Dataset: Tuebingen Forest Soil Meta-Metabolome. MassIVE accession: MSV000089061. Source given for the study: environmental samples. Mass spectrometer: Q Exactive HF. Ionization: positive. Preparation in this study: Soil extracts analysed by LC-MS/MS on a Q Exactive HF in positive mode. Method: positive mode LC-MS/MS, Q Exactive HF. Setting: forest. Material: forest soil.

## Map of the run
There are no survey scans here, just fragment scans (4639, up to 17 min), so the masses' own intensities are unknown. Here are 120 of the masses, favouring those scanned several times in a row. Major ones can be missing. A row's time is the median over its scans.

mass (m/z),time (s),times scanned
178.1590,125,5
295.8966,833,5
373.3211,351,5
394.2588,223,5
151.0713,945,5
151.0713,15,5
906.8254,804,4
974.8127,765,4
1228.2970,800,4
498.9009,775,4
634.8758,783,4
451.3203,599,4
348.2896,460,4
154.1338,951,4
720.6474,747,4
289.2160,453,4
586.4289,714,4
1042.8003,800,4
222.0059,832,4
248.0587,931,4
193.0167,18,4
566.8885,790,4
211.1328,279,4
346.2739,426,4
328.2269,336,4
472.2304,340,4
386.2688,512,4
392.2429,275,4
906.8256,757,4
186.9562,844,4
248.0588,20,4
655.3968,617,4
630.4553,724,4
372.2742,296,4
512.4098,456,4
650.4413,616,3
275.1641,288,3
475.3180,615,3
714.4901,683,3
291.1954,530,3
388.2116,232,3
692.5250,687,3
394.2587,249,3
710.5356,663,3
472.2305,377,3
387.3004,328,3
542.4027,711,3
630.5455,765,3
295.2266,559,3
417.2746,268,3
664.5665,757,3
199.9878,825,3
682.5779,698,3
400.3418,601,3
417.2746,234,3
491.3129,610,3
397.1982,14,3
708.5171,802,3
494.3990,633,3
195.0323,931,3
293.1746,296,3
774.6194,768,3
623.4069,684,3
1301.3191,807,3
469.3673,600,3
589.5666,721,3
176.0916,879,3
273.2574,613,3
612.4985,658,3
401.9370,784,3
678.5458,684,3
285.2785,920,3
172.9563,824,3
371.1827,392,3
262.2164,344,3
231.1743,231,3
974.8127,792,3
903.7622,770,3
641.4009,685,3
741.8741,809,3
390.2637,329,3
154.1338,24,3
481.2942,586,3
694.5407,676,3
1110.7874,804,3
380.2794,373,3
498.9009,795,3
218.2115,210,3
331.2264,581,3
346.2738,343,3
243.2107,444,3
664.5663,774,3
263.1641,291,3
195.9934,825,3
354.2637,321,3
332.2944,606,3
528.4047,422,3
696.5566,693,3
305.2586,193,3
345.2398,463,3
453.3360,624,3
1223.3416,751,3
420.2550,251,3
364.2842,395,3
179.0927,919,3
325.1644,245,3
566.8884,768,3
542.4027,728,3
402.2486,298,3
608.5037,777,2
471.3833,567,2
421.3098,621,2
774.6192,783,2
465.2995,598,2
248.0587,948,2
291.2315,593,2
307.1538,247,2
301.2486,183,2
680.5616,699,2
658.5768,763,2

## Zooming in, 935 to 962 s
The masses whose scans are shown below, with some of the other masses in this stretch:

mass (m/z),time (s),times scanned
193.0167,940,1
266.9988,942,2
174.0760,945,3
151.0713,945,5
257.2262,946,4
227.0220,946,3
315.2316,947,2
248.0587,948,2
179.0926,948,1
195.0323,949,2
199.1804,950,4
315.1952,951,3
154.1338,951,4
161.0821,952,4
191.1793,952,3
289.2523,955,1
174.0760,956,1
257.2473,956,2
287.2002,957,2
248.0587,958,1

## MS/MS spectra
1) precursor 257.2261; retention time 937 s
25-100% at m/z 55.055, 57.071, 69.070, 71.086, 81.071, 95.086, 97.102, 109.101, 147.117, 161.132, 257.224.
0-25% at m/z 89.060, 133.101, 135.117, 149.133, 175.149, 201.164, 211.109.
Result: Composition C19H29+; not identified further. (p = 1.00).
Peak formulas, by exact mass:
- 55.055 C4H7+
- 57.071 C4H9+
- 69.070 C5H9+
- 71.086 C5H11+
- 81.071 C6H9+
- 95.086 C7H11+
- 97.102 C7H13+
- 109.101 C8H13+
- 149.133 C11H17+
- 161.132 C12H17+
- 175.149 C13H19+
- 201.164 C15H21+
- 257.224 C19H29+ (precursor)

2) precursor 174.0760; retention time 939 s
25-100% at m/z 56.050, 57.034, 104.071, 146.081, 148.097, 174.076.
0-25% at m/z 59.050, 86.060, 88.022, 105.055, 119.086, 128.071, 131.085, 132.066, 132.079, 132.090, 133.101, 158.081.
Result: Composition C7H12NO4+; not identified further. (p = 0.98).
Chance of each structure for C7H11NO4 [M+H]+:
- 2-(2-oxobutanoylamino)propanoic acid, CCC(=O)C(=O)NC(C)C(=O)O 0.19
- other 0.81
Peak formulas, by exact mass:
- 56.050 C3H6N+
- 57.034 C3H5O+
- 59.050 C3H7O+
- 86.060 C4H8NO+
- 104.071 C4H10NO2+
- 105.055 C4H9O3+
- 128.071 C6H10NO2+
- 132.066 C5H10NO3+
- 146.081 C6H12NO3+
- 174.076 C7H12NO4+ (precursor)

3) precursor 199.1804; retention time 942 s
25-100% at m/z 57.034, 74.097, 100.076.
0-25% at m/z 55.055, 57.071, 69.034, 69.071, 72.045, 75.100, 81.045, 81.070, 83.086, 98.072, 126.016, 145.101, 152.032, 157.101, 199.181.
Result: C11H23N2O+; most likely C11H22N2O as [M+H]+. No structure assigned. (p = 0.95). Likely class: Organic carbonic acids and derivatives.
Chance of each structure for C11H22N2O [M+H]+:
- 3-cyclohexyl-1,1-diethylurea, CCN(CC)C(=O)NC1CCCCC1 0.29
- other 0.71
Peak formulas, by exact mass:
- 55.055 C4H7+
- 57.034 C3H5O+
- 57.071 C4H9+
- 69.034 C4H5O+
- 69.071 C5H9+
- 72.045 C3H6NO+
- 74.097 C4H12N+
- 81.045 C4H5N2+
- 83.086 C6H11+
- 100.076 C5H10NO+
- 199.181 C11H23N2O+ (precursor)

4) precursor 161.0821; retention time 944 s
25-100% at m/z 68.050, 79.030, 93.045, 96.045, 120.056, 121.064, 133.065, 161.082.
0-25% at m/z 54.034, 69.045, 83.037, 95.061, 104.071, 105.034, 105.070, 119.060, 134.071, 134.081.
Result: Composition C8H9N4+; not identified further. (p = 1.00).
Peak formulas, by exact mass:
- 54.034 C3H4N+
- 68.050 C4H6N+
- 69.045 C3H5N2+
- 79.030 C4H3N2+
- 93.045 C5H5N2+
- 95.061 C5H7N2+
- 119.060 C7H7N2+
- 120.056 C6H6N3+
- 121.064 C6H7N3+•
- 134.071 C7H8N3+
- 161.082 C8H9N4+ (precursor)

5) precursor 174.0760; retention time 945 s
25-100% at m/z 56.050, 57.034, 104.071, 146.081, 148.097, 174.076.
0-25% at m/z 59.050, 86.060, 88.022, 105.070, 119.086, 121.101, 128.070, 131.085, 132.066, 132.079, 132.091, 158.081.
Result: Composition C7H12NO4+; not identified further. (p = 0.98).
Chance of each structure for C7H11NO4 [M+H]+:
- 2-(2-oxobutanoylamino)propanoic acid, CCC(=O)C(=O)NC(C)C(=O)O 0.19
- other 0.81
Peak formulas, by exact mass:
- 56.050 C3H6N+
- 57.034 C3H5O+
- 59.050 C3H7O+
- 86.060 C4H8NO+
- 104.071 C4H10NO2+
- 128.070 C6H10NO2+
- 132.066 C5H10NO3+
- 146.081 C6H12NO3+
- 174.076 C7H12NO4+ (precursor)

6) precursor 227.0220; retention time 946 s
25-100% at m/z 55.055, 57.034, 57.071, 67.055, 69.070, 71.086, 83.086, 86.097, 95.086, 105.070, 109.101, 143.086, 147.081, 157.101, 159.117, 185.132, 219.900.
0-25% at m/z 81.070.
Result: By mass alone: 71.086 C5H11+. No confident formula. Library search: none.

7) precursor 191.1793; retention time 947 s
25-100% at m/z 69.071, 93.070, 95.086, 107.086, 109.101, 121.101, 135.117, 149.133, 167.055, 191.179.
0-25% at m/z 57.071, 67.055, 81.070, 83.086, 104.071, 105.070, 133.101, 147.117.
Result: Composition C14H23+; not identified further. (p = 1.00).
Peak formulas, by exact mass:
- 57.071 C4H9+
- 67.055 C5H7+
- 69.071 C5H9+
- 81.070 C6H9+
- 83.086 C6H11+
- 93.070 C7H9+
- 95.086 C7H11+
- 105.070 C8H9+
- 107.086 C8H11+
- 109.101 C8H13+
- 149.133 C11H17+
- 191.179 C14H23+ (precursor)

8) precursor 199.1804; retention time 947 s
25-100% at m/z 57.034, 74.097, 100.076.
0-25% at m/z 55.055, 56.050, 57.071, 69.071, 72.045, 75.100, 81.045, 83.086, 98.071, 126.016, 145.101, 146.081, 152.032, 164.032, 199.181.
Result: C11H23N2O+; most likely C11H22N2O as [M+H]+. No structure assigned. (p = 0.96). Likely class: Organic carbonic acids and derivatives.
Chance of each structure for C11H22N2O [M+H]+:
- 3-cyclohexyl-1,1-diethylurea, CCN(CC)C(=O)NC1CCCCC1 0.29
- other 0.71
Peak formulas, by exact mass:
- 55.055 C4H7+
- 56.050 C3H6N+
- 57.034 C3H5O+
- 57.071 C4H9+
- 69.071 C5H9+
- 72.045 C3H6NO+
- 74.097 C4H12N+
- 81.045 C4H5N2+
- 83.086 C6H11+
- 100.076 C5H10NO+
- 199.181 C11H23N2O+ (precursor)

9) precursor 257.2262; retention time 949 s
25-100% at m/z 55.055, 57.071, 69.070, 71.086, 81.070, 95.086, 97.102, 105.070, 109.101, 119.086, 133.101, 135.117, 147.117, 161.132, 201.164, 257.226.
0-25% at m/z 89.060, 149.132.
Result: Composition C19H29+; not identified further. (p = 1.00).
Peak formulas, by exact mass:
- 55.055 C4H7+
- 57.071 C4H9+
- 69.070 C5H9+
- 71.086 C5H11+
- 81.070 C6H9+
- 95.086 C7H11+
- 97.102 C7H13+
- 105.070 C8H9+
- 109.101 C8H13+
- 119.086 C9H11+
- 149.132 C11H17+
- 161.132 C12H17+
- 201.164 C15H21+
- 257.226 C19H29+ (precursor)

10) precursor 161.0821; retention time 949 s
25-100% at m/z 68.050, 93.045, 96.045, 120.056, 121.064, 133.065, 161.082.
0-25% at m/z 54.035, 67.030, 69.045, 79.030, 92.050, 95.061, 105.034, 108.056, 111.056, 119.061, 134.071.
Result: Composition C8H9N4+; not identified further. (p = 1.00).
Peak formulas, by exact mass:
- 54.035 C3H4N+
- 67.030 C3H3N2+
- 68.050 C4H6N+
- 69.045 C3H5N2+
- 79.030 C4H3N2+
- 92.050 C6H6N+
- 93.045 C5H5N2+
- 95.061 C5H7N2+
- 108.056 C5H6N3+
- 119.061 C7H7N2+
- 120.056 C6H6N3+
- 121.064 C6H7N3+•
- 134.071 C7H8N3+
- 161.082 C8H9N4+ (precursor)

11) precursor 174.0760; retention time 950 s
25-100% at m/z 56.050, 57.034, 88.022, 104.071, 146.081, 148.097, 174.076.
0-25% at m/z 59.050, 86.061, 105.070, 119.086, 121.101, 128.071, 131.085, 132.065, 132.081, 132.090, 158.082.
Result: Composition C7H12NO4+; not identified further. (p = 0.98).
Chance of each structure for C7H11NO4 [M+H]+:
- 2-(2-oxobutanoylamino)propanoic acid, CCC(=O)C(=O)NC(C)C(=O)O 0.19
- other 0.81
Peak formulas, by exact mass:
- 56.050 C3H6N+
- 57.034 C3H5O+
- 59.050 C3H7O+
- 86.061 C4H8NO+
- 104.071 C4H10NO2+
- 128.071 C6H10NO2+
- 132.065 C5H10NO3+
- 146.081 C6H12NO3+
- 174.076 C7H12NO4+ (precursor)

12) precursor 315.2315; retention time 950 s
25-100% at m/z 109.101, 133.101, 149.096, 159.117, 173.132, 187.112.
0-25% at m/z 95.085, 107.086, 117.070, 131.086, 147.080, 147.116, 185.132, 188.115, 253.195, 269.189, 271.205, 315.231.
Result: [M+H]+ of C21H30O2; a weak lead is Methyl dehydroabietate, COC(=O)C1(C)CCCC2(C)c3ccc(C(C)C)cc3CCC12 or something close to it. (p = 0.51). Likely class: Prenol lipids.
Chance of each structure for C21H30O2 [M+H]+:
- Methyl dehydroabietate, COC(=O)C1(C)CCCC2(C)c3ccc(C(C)C)cc3CCC12 0.27
- Cc1cc2c(cc1C(C)C)CCC1C(C)(C(=O)O)CCCC21C 0.03
- other 0.70
Peak formulas, by exact mass:
- 95.085 C7H11+
- 107.086 C8H11+
- 109.101 C8H13+
- 117.070 C9H9+
- 147.080 C10H11O+
- 149.096 C10H13O+
- 187.112 C13H15O+
- 253.195 C19H25+
- 315.231 C21H31O2+ (precursor)

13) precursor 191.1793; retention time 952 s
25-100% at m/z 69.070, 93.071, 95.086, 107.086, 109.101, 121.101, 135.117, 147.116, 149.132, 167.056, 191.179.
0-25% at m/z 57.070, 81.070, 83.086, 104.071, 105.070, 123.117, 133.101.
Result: Composition C14H23+; not identified further. (p = 1.00).
Peak formulas, by exact mass:
- 57.070 C4H9+
- 69.070 C5H9+
- 81.070 C6H9+
- 83.086 C6H11+
- 93.071 C7H9+
- 95.086 C7H11+
- 105.070 C8H9+
- 107.086 C8H11+
- 109.101 C8H13+
- 149.132 C11H17+
- 191.179 C14H23+ (precursor)

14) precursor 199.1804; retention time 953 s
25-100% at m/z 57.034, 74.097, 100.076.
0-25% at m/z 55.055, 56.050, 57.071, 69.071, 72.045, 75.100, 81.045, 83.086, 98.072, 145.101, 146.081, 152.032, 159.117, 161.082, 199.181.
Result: C11H23N2O+; most likely C11H22N2O as [M+H]+. No structure assigned. (p = 0.96).
Chance of each structure for C11H22N2O [M+H]+:
- 3-cyclohexyl-1,1-diethylurea, CCN(CC)C(=O)NC1CCCCC1 0.29
- other 0.71
Peak formulas, by exact mass:
- 55.055 C4H7+
- 56.050 C3H6N+
- 57.034 C3H5O+
- 57.071 C4H9+
- 69.071 C5H9+
- 72.045 C3H6NO+
- 74.097 C4H12N+
- 81.045 C4H5N2+
- 83.086 C6H11+
- 100.076 C5H10NO+
- 199.181 C11H23N2O+ (precursor)

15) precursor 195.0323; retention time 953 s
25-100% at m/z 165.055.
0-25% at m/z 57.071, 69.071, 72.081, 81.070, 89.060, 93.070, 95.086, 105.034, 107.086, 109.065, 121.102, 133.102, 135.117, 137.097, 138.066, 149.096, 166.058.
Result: By mass alone: 89.060 C4H9O2+. No confident formula. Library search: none.

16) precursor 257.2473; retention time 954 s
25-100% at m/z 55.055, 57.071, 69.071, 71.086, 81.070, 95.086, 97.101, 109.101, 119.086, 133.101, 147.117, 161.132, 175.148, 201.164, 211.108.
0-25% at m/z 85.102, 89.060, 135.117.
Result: C16H33O2+; most likely C16H32O2 as [M+H]+. No structure assigned. (p = 1.00).
Peak formulas, by exact mass:
- 55.055 C4H7+
- 57.071 C4H9+
- 69.071 C5H9+
- 71.086 C5H11+
- 81.070 C6H9+
- 85.102 C6H13+
- 95.086 C7H11+
- 97.101 C7H13+
- 109.101 C8H13+

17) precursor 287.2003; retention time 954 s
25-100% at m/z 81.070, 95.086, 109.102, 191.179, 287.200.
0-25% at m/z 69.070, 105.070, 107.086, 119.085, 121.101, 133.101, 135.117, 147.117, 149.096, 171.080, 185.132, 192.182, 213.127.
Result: Composition C19H27O2+; not identified further. (p = 1.00).
Peak formulas, by exact mass:
- 69.070 C5H9+
- 81.070 C6H9+
- 95.086 C7H11+
- 105.070 C8H9+
- 107.086 C8H11+
- 109.102 C8H13+
- 119.085 C9H11+
- 149.096 C10H13O+
- 171.080 C12H11O+
- 185.132 C14H17+
- 191.179 C14H23+
- 287.200 C19H27O2+ (precursor)

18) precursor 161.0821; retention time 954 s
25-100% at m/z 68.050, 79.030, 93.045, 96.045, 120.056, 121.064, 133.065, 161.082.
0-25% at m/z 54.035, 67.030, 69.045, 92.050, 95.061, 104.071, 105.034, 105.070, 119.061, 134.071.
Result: Composition C8H9N4+; not identified further. (p = 1.00).
Peak formulas, by exact mass:
- 54.035 C3H4N+
- 67.030 C3H3N2+
- 68.050 C4H6N+
- 69.045 C3H5N2+
- 79.030 C4H3N2+
- 92.050 C6H6N+
- 93.045 C5H5N2+
- 95.061 C5H7N2+
- 119.061 C7H7N2+
- 120.056 C6H6N3+
- 121.064 C6H7N3+•
- 134.071 C7H8N3+
- 161.082 C8H9N4+ (precursor)

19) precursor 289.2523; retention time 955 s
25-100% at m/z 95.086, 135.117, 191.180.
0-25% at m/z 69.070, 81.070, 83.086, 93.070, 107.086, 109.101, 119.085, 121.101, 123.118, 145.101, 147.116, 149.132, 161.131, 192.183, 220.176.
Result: Composition C20H33O+; not identified further. (p = 1.00).
Peak formulas, by exact mass:
- 69.070 C5H9+
- 81.070 C6H9+
- 83.086 C6H11+
- 93.070 C7H9+
- 95.086 C7H11+
- 107.086 C8H11+
- 109.101 C8H13+
- 119.085 C9H11+
- 149.132 C11H17+
- 191.180 C14H23+

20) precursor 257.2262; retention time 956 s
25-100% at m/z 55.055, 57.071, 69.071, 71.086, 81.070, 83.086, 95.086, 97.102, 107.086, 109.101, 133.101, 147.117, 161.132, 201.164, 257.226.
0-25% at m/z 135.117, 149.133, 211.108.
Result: Composition C19H29+; not identified further. (p = 1.00).
Peak formulas, by exact mass:
- 55.055 C4H7+
- 57.071 C4H9+
- 69.071 C5H9+
- 71.086 C5H11+
- 81.070 C6H9+
- 83.086 C6H11+
- 95.086 C7H11+
- 97.102 C7H13+
- 107.086 C8H11+
- 109.101 C8H13+
- 149.133 C11H17+
- 161.132 C12H17+
- 201.164 C15H21+
- 257.226 C19H29+ (precursor)

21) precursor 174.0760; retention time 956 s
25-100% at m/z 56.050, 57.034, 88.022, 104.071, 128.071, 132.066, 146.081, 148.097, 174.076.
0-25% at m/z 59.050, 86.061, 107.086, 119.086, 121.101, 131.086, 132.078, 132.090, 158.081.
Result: Composition C7H12NO4+; not identified further. (p = 0.98).
Chance of each structure for C7H11NO4 [M+H]+:
- 2-(2-oxobutanoylamino)propanoic acid, CCC(=O)C(=O)NC(C)C(=O)O 0.19
- other 0.81
Peak formulas, by exact mass:
- 56.050 C3H6N+
- 57.034 C3H5O+
- 59.050 C3H7O+
- 86.061 C4H8NO+
- 104.071 C4H10NO2+
- 128.071 C6H10NO2+
- 132.066 C5H10NO3+
- 146.081 C6H12NO3+
- 174.076 C7H12NO4+ (precursor)

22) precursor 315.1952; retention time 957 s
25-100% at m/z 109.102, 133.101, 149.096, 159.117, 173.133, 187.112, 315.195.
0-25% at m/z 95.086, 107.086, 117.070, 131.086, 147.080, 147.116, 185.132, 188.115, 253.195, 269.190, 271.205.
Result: [M+H]+ of C20H26O3; a weak lead is CC(C)c1ccc2c(c1)C(=O)CC1C(C)(C(=O)O)CCCC21C or something close to it. (p = 0.55). Likely class: Prenol lipids.
Chance of each structure for C20H26O3 [M+H]+:
- CC(C)c1ccc2c(c1)C(=O)CC1C(C)(C(=O)O)CCCC21C 0.15
- CC(C)c1ccc2c(c1)C(=O)CC1C(C)(OC=O)CCCC21C 0.05
- C=C(CO)c1ccc2c(c1)CCC1C(C)(C(=O)O)CCCC21C 0.05
- other 0.75
Peak formulas, by exact mass:
- 95.086 C7H11+
- 107.086 C8H11+
- 109.102 C8H13+
- 117.070 C9H9+
- 147.080 C10H11O+
- 149.096 C10H13O+
- 185.132 C14H17+
- 187.112 C13H15O+
- 253.195 C19H25+
- 269.190 C19H25O+
- 271.205 C19H27O+
- 315.195 C20H27O3+ (precursor)

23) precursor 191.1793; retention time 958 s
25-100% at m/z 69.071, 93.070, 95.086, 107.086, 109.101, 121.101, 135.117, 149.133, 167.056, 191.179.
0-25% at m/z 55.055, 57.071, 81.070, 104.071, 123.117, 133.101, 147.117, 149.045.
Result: Composition C14H23+; not identified further. (p = 1.00).
Peak formulas, by exact mass:
- 55.055 C4H7+
- 57.071 C4H9+
- 69.071 C5H9+
- 81.070 C6H9+
- 93.070 C7H9+
- 95.086 C7H11+
- 107.086 C8H11+
- 109.101 C8H13+
- 149.133 C11H17+
- 191.179 C14H23+ (precursor)

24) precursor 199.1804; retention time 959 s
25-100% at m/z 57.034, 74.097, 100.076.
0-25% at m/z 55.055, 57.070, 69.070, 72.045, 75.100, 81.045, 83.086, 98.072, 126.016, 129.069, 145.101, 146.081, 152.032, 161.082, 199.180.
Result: C11H23N2O+; most likely C11H22N2O as [M+H]+. No structure assigned. (p = 0.96).
Chance of each structure for C11H22N2O [M+H]+:
- 3-cyclohexyl-1,1-diethylurea, CCN(CC)C(=O)NC1CCCCC1 0.29
- other 0.71
Peak formulas, by exact mass:
- 55.055 C4H7+
- 57.034 C3H5O+
- 57.070 C4H9+
- 69.070 C5H9+
- 72.045 C3H6NO+
- 74.097 C4H12N+
- 81.045 C4H5N2+
- 83.086 C6H11+
- 100.076 C5H10NO+
- 199.180 C11H23N2O+ (precursor)

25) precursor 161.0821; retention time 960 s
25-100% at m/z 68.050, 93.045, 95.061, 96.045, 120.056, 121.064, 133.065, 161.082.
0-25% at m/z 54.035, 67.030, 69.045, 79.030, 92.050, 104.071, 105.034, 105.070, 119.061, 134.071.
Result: Composition C8H9N4+; not identified further. (p = 1.00).
Peak formulas, by exact mass:
- 54.035 C3H4N+
- 67.030 C3H3N2+
- 68.050 C4H6N+
- 69.045 C3H5N2+
- 79.030 C4H3N2+
- 92.050 C6H6N+
- 93.045 C5H5N2+
- 95.061 C5H7N2+
- 119.061 C7H7N2+
- 120.056 C6H6N3+
- 121.064 C6H7N3+•
- 134.071 C7H8N3+
- 161.082 C8H9N4+ (precursor)

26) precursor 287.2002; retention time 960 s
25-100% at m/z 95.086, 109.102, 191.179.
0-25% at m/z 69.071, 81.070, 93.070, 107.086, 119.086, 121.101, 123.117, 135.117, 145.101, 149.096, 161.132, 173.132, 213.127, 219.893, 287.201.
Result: Composition C19H27O2+; not identified further. (p = 1.00).
Peak formulas, by exact mass:
- 69.071 C5H9+
- 81.070 C6H9+
- 93.070 C7H9+
- 95.086 C7H11+
- 107.086 C8H11+
- 109.102 C8H13+
- 119.086 C9H11+
- 149.096 C10H13O+
- 161.132 C12H17+
- 191.179 C14H23+
- 213.127 C15H17O+
- 287.201 C19H27O2+ (precursor)

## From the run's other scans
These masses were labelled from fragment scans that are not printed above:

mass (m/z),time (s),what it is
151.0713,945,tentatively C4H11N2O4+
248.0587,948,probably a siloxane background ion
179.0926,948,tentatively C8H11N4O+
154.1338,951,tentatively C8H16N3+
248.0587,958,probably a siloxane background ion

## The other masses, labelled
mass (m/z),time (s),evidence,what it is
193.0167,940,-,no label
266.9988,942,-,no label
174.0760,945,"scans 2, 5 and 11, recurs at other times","C7H12NO4+ (perhaps background, or a peak's tail)"
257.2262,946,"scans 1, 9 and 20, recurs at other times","C19H29+ (perhaps background, or a peak's tail)"
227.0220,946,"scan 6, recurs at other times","no label (perhaps background, or a peak's tail)"
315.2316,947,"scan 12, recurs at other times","tentatively Methyl dehydroabietate or an isomer, C21H30O2 [M+H]+ (perhaps background, or a peak's tail)"
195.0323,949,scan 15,no label
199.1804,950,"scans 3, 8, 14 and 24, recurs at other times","probably C11H22N2O [M+H]+ (perhaps background, or a peak's tail)"
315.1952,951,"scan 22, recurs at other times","tentatively CC(C)c1ccc2c(c1)C(=O)CC1C(C)(C(=O)O)CCCC21C or an isomer, C20H26O3 [M+H]+ (perhaps background, or a peak's tail)"
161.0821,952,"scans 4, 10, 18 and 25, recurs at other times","C8H9N4+ (perhaps background, or a peak's tail)"
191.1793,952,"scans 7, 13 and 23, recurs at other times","C14H23+ (perhaps background, or a peak's tail)"
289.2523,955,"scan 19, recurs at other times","C20H33O+ (perhaps background, or a peak's tail)"
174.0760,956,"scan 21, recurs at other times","C7H12NO4+ (perhaps background, or a peak's tail)"
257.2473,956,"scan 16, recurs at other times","probably C16H32O2 [M+H]+ (perhaps background, or a peak's tail)"
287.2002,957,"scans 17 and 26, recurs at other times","C19H27O2+ (perhaps background, or a peak's tail)"